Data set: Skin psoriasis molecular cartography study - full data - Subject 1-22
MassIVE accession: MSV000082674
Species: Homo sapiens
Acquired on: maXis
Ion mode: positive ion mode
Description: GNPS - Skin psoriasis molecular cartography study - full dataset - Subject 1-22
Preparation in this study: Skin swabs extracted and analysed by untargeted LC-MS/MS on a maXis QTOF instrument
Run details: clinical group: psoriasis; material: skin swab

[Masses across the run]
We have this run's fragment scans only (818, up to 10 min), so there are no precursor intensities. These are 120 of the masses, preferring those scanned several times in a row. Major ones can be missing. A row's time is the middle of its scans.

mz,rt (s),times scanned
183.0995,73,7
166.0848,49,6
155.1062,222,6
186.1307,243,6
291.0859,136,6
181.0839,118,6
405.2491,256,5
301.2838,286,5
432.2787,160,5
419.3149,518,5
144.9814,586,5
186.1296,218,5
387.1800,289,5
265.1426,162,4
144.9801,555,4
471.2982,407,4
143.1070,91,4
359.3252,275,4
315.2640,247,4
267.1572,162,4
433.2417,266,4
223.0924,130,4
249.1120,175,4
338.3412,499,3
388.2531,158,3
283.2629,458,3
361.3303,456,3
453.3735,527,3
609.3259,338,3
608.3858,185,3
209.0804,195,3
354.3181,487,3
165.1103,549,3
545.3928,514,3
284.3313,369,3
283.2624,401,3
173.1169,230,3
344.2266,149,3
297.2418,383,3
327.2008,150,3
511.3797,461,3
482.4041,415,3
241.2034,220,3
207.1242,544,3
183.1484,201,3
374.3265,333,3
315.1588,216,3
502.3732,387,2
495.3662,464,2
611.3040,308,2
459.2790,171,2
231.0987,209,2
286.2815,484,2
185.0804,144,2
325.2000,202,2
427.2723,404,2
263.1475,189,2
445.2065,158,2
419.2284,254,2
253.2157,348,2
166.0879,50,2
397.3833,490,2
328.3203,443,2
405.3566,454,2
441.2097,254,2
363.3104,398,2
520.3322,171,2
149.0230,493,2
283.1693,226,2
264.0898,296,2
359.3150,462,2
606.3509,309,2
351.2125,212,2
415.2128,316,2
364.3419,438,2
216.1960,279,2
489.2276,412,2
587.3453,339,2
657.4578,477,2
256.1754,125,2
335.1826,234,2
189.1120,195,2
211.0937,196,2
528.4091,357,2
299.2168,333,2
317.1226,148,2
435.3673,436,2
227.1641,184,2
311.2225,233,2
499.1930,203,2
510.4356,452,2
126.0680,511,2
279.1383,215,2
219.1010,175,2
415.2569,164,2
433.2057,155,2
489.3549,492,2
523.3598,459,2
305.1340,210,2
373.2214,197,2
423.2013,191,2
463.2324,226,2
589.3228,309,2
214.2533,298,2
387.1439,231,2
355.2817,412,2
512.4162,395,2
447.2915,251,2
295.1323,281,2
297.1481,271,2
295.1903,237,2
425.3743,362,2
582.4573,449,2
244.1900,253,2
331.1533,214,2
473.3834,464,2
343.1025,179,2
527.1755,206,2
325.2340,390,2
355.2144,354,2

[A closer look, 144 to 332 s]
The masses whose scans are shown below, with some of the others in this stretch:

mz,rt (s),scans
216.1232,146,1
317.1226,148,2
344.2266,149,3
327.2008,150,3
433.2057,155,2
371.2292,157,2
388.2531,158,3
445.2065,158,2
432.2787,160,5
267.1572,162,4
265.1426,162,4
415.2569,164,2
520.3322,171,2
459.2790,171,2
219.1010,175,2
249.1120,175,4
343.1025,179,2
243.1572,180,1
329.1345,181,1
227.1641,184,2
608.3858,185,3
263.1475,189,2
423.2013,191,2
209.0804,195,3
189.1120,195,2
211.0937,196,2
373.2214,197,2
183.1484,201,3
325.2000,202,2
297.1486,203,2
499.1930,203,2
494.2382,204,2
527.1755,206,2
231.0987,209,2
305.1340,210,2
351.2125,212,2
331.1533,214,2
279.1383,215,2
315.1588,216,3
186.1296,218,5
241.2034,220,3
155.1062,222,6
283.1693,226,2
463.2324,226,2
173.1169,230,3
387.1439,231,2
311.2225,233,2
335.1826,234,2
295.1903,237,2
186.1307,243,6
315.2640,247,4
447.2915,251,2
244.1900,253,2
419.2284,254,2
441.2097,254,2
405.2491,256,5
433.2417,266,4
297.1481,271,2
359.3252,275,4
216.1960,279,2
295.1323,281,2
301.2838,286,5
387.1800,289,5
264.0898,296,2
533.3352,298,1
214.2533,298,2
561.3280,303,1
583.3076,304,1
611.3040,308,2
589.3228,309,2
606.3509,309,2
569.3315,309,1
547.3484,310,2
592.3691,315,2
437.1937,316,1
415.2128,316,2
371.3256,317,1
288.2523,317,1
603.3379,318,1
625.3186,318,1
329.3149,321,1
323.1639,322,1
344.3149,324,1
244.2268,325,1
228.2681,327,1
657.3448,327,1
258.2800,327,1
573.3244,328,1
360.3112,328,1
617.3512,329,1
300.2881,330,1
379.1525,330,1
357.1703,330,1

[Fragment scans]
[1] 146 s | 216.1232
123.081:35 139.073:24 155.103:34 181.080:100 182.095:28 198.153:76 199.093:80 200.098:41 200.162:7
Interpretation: Best ion formula, uncertain: C10H18NO4+.

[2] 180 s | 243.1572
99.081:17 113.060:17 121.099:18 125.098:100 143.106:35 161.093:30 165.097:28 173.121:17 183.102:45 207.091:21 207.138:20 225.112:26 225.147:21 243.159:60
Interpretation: Best ion formula, uncertain: C13H23O4+. This scan alone may not settle the call. Much of the strong signal is not assigned to this ion.

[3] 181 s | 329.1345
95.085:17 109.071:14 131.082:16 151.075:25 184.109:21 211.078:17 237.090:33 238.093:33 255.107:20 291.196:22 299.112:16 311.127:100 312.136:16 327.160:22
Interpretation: Low-mass fragments fit 95.085 C7H11+. Formula: undetermined. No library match.

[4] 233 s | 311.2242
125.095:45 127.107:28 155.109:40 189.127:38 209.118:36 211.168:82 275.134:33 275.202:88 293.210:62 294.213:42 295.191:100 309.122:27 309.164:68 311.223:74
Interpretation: Composition C18H31O4+; not identified further. This scan alone may not settle the call.

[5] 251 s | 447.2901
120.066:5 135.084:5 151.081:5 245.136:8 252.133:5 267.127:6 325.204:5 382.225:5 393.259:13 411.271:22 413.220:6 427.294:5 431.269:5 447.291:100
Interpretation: Best ion formula, uncertain: C21H44NaO8+. This ion alone may not settle the call.

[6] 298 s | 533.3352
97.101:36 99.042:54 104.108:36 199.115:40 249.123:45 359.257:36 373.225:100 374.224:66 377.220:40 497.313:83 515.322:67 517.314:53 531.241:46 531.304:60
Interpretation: Best ion formula, uncertain: C27H49O10+. This scan alone may not settle the call. Much of the strong signal is not assigned to this ion.

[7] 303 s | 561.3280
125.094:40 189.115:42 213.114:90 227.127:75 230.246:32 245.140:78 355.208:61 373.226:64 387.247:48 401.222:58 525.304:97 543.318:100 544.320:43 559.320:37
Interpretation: Neutral losses: H2O to 543.318. Ranked ion formulas (unconfirmed): C29H45N4O7+ 0.21. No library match.

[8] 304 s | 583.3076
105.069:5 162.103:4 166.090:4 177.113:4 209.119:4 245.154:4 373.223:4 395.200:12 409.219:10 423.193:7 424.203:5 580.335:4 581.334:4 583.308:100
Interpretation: Composition C28H48NaO11+; not identified further. This ion alone may not settle the call.

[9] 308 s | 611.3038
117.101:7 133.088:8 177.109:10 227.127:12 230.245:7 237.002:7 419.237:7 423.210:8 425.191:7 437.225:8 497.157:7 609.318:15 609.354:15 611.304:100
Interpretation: Best ion formula, uncertain: C29H48NaO12+. This scan alone may not settle the call.

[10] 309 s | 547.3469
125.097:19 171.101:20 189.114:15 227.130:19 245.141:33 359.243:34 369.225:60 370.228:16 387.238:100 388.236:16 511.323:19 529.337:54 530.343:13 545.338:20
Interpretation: Best ion formula, uncertain: C28H51O10+.
Annotated peaks:
- 125.097: C8H13O+
- 171.101: C9H15O3+
- 359.243: C19H35O6+
- 369.225: C20H33O6+
- 387.238: C20H35O7+
- 511.323: C28H47O8+ (loss of 2 H2O)
- 529.337: C28H49O9+ (loss of H2O)

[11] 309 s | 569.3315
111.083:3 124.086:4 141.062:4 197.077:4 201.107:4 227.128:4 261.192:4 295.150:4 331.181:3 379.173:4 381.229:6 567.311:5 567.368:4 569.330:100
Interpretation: Best ion formula, uncertain: C28H50NaO10+.
Annotated peaks:
- 197.077: C8H14NaO4+
- 227.128: C12H19O4+
- 379.173: C18H28NaO7+
- 381.229: C21H33O6+
- 569.330: precursor

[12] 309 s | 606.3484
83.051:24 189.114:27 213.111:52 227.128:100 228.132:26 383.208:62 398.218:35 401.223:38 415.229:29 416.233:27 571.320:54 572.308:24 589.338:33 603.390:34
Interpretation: Composition C29H52NO12+; not identified further. This scan alone may not settle the call. Confidence 0.95.
Annotated peaks:
- 189.114: C12H15NO+•
- 213.111: C11H17O4+
- 227.128: C12H19O4+
- 383.208: C20H31O7+
- 398.218: C20H32NO7+
- 415.229: C21H35O8+
- 572.308: C28H46NO11+

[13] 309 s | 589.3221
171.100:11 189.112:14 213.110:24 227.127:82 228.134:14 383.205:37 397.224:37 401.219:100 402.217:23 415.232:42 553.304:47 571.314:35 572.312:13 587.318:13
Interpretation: Best ion formula, uncertain: C29H49O12+.
Annotated peaks:
- 171.100: C9H15O3+
- 189.112: C9H17O4+
- 227.127: C12H19O4+
- 383.205: C20H31O7+
- 397.224: C21H33O7+
- 401.219: C20H33O8+
- 415.232: C21H35O8+
- 553.304: C29H45O10+ (loss of 2 H2O)
- 571.314: C29H47O11+ (loss of H2O)

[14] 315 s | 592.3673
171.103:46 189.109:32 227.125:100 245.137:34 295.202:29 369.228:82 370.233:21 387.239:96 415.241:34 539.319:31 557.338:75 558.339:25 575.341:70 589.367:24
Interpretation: Composition C29H54NO11+; not identified further. This scan alone may not settle the call. Confidence 0.94.
Annotated peaks:
- 171.103: C12H13N+•
- 245.137: C12H21O5+
- 369.228: C20H33O6+
- 387.239: C20H35O7+
- 539.319: C29H47O9+ (loss of 2 H2O + NH3)
- 575.341: C29H51O11+ (loss of NH3)

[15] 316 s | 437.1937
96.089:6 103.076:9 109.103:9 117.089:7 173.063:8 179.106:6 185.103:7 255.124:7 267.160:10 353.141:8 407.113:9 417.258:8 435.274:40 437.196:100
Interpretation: Best ion formula, uncertain: C24H30NaO6+. This ion alone may not settle the call.

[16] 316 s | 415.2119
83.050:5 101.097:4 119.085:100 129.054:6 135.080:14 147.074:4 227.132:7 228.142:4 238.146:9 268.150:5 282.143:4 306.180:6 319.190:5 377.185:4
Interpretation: Best ion formula, uncertain: C24H31O6+. Confidence 0.59.
Annotated peaks:
- 83.050: C5H7O+
- 101.097: C6H13O+
- 119.085: C9H11+
- 129.054: C6H9O3+
- 135.080: C9H11O+
- 319.190: C19H27O4+ (loss of C5H4O2)
Chance of each structure:
- Dimethyldibenzylidene sorbitol, Cc1ccc(C2OC3COC(c4ccc(C)c(C)c4)OC3C(C(O)CO)O2)cc1C as [M+H]+, p=0.14
- CCc1ccc(C2OC3COC(c4ccc(CC)cc4)OC3C(C(O)CO)O2)cc1 as [M+H]+, p=0.09
- Schizandrin, COc1cc2c(c(OC)c1OC)-c1c(cc(OC)c(OC)c1OC)CC(C)(O)C(C)C2 as [M+H-H2O]+, p=0.03
- not listed, p=0.74

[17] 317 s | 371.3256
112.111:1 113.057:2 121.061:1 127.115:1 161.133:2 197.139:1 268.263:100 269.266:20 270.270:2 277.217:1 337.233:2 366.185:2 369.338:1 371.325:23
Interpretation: Best ion formula, uncertain: C21H43N2O3+. Confidence 0.77.
Annotated peaks:
- 268.263: C17H34NO+
- 371.325: precursor

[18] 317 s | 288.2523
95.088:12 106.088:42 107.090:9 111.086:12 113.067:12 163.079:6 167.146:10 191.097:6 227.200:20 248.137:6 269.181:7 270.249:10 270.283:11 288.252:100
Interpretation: Best ion formula, uncertain: C16H34NO3+.

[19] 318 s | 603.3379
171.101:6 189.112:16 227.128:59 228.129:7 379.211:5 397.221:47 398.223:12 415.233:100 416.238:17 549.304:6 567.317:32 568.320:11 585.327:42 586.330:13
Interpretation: Best ion formula, uncertain: C30H51O12+.
Annotated peaks:
- 171.101: C9H15O3+
- 189.112: C9H17O4+
- 227.128: C12H19O4+
- 379.211: C21H31O6+
- 397.221: C21H33O7+
- 415.233: C21H35O8+
- 549.304: C30H45O9+ (loss of 3 H2O)
- 567.317: C30H47O10+ (loss of 2 H2O)
- 585.327: C30H49O11+ (loss of H2O)

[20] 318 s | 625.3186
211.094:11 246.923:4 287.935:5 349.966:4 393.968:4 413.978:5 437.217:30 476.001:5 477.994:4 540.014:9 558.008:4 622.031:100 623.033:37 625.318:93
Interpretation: Best ion formula, uncertain: C30H50NaO12+. This scan alone may not settle the call. Much of the strong signal is not assigned to this ion.

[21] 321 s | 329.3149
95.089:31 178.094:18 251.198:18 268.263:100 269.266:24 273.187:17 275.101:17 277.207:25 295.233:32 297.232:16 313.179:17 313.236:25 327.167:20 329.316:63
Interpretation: Composition C19H41N2O2+; not identified further. This scan alone may not settle the call. Much of the strong signal is not assigned to this ion.

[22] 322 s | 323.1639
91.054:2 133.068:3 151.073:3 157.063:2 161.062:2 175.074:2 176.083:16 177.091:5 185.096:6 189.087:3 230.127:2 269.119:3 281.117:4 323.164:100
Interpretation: Best ion formula, uncertain: C21H23O3+. Confidence 0.59.
Annotated peaks:
- 91.054: C7H7+
- 175.074: C11H11O2+
- 176.083: C11H12O2+•
- 177.091: C11H13O2+
- 185.096: C13H13O+
- 269.119: C17H17O3+ (loss of C4H6)
- 281.117: C18H17O3+ (loss of C3H6)
- 323.164: precursor

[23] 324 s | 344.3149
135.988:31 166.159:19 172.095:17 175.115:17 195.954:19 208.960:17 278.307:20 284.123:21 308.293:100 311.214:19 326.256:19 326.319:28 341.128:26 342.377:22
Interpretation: Best ion formula, uncertain: C20H42NO3+. Much of the strong signal is not assigned to this ion.

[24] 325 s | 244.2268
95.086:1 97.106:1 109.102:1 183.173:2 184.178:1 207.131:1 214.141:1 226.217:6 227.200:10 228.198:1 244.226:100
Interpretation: Tentatively N-lauroylethanolamine, CCCCCCCCCCCC(=O)NCCO or a related isomer (C14H29NO2, [M+H]+). Confidence 0.50. Likely class: Organonitrogen compounds.
Annotated peaks:
- 95.086: C7H11+
- 109.102: C8H13+
- 183.173: C12H23O+ (loss of C2H7NO)
- 226.217: C14H28NO+ (loss of H2O)
- 227.200: C14H27O2+ (loss of NH3)
- 244.226: precursor

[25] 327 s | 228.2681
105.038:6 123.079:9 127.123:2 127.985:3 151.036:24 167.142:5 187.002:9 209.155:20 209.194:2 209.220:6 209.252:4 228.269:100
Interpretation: Best ion formula, uncertain: C15H34N+.

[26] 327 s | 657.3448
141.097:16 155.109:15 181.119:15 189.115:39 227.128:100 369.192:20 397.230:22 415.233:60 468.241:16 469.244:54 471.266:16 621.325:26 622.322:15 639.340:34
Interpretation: Neutral losses: 2 H2O to 621.325. Formula: undetermined. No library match.

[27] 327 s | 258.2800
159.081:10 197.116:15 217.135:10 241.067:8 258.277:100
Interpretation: Best ion formula, uncertain: C16H36NO+. This scan alone may not settle the call.

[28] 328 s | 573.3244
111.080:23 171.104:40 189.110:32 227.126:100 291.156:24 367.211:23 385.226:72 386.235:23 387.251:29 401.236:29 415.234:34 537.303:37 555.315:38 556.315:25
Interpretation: Neutral losses: H2O to 555.315, 2 H2O to 537.303. Formula: undetermined. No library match.

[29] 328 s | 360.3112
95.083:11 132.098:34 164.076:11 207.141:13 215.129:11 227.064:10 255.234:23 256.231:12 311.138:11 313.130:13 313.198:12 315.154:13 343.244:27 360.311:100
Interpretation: Composition C20H42NO4+; not identified further. This scan alone may not settle the call. Much of the strong signal is not assigned to this ion.

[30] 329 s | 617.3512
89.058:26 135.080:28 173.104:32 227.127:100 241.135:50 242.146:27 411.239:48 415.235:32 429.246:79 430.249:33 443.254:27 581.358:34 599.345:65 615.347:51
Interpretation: Composition C31H53O12+; not identified further. This scan alone may not settle the call.

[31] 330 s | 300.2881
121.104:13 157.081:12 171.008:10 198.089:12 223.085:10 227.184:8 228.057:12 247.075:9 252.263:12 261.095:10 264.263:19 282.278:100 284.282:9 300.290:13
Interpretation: Likely formula C18H37NO2 ([M+H]+, ion C18H38NO2+). Confidence 0.90.
Annotated peaks:
- 282.278: C18H36NO+ (loss of H2O)
- 300.290: precursor

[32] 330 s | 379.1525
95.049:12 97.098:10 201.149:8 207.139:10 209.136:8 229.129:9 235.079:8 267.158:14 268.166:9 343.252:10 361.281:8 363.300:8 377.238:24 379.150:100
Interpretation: Best ion formula, uncertain: C21H24NaO5+. This ion alone may not settle the call.

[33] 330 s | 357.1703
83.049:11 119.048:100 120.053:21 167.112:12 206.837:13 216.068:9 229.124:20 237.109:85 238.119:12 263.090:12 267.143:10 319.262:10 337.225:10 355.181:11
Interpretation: Best ion formula, uncertain: C21H25O5+. This scan alone may not settle the call. Much of the strong signal is not assigned to this ion.

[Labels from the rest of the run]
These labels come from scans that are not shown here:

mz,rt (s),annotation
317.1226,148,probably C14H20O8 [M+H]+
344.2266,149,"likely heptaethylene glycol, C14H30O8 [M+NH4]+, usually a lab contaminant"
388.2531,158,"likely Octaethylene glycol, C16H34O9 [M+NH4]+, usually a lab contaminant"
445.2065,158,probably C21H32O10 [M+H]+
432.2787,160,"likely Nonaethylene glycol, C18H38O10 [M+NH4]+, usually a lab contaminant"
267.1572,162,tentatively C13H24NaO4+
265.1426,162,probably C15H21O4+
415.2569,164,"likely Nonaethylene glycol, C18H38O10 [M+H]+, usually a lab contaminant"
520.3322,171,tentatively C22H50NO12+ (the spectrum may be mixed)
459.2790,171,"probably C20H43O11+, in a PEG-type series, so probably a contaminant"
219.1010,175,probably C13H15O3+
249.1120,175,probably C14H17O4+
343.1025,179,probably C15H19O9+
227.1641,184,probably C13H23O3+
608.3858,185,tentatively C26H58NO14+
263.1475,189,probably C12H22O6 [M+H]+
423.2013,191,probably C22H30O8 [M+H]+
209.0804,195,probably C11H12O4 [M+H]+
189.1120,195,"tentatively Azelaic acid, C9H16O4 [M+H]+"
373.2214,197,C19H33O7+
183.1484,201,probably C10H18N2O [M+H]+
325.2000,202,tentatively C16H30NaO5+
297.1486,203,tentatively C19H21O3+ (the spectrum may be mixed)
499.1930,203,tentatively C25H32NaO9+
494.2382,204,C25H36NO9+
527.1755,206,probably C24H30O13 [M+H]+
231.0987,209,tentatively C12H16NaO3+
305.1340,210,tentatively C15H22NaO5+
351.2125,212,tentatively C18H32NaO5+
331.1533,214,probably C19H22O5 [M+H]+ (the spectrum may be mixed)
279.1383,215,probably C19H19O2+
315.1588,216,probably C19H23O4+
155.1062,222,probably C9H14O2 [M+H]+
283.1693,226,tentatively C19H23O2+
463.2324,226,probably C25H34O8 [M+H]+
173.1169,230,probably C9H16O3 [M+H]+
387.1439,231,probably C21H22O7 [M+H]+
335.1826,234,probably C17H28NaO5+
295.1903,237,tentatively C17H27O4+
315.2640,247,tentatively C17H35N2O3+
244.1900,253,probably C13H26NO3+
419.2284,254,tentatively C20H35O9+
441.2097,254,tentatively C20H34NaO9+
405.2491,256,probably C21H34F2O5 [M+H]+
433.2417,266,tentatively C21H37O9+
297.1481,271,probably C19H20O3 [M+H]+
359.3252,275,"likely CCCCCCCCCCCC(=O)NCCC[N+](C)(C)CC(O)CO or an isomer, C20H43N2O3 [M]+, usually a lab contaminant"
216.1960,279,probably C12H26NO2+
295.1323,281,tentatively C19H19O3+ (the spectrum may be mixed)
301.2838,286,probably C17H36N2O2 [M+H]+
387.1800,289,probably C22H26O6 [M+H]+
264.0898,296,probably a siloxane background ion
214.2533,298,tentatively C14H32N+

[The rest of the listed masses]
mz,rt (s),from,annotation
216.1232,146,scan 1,tentatively C10H18NO4+
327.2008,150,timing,"probably [M+H]+ of the molecule that gives 344.2266 (likely heptaethylene glycol), usually a lab contaminant"
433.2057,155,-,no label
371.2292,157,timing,"probably [M+H]+ of the molecule that gives 388.2531 (likely Octaethylene glycol), usually a lab contaminant"
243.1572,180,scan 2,tentatively C13H23O4+ (the spectrum may be mixed)
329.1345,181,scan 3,no label
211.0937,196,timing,probably [M+Na]+ of the molecule that gives 189.1120 (tentatively Azelaic acid)
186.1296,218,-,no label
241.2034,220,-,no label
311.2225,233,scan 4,probably C18H31O4+
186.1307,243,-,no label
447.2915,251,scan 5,tentatively C21H44NaO8+
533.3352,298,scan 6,tentatively C27H49O10+ (the spectrum may be mixed)
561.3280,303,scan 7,no label
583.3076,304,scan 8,probably C28H48NaO11+
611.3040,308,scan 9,tentatively C29H48NaO12+
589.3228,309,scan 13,tentatively C29H49O12+
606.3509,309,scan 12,probably C29H52NO12+
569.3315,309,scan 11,tentatively C28H50NaO10+
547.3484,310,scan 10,tentatively C28H51O10+
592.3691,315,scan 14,probably C29H54NO11+
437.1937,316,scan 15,tentatively C24H30NaO6+
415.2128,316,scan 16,tentatively C24H31O6+
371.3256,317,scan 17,tentatively C21H43N2O3+
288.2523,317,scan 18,tentatively C16H34NO3+
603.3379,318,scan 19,tentatively C30H51O12+
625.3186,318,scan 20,tentatively C30H50NaO12+ (the spectrum may be mixed)
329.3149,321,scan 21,probably C19H41N2O2+ (the spectrum may be mixed)
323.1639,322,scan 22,tentatively C21H23O3+
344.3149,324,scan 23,tentatively C20H42NO3+ (the spectrum may be mixed)
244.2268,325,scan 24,"tentatively N-lauroylethanolamine or an isomer, C14H29NO2 [M+H]+"
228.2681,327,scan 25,tentatively C15H34N+
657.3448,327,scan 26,no label
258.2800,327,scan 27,tentatively C16H36NO+
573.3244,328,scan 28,no label
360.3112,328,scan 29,probably C20H42NO4+ (the spectrum may be mixed)
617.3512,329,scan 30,probably C31H53O12+
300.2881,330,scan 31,probably C18H37NO2 [M+H]+
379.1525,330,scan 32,tentatively C21H24NaO5+
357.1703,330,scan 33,tentatively C21H25O5+ (the spectrum may be mixed)

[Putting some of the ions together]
- At 149 s, 2 masses probably come from one molecule, likely heptaethylene glycol (C14H30O8), usually a lab contaminant: 344.2266 [M+NH4]+ and 327.2008 [M+H]+.
- At 158 s, 2 masses probably come from one molecule, likely Octaethylene glycol (C16H34O9), usually a lab contaminant: 388.2531 [M+NH4]+ and 371.2292 [M+H]+.
- At 195 s, 2 masses probably come from one molecule, tentatively Azelaic acid (C9H16O4): 189.1120 [M+H]+ and 211.0937 [M+Na]+.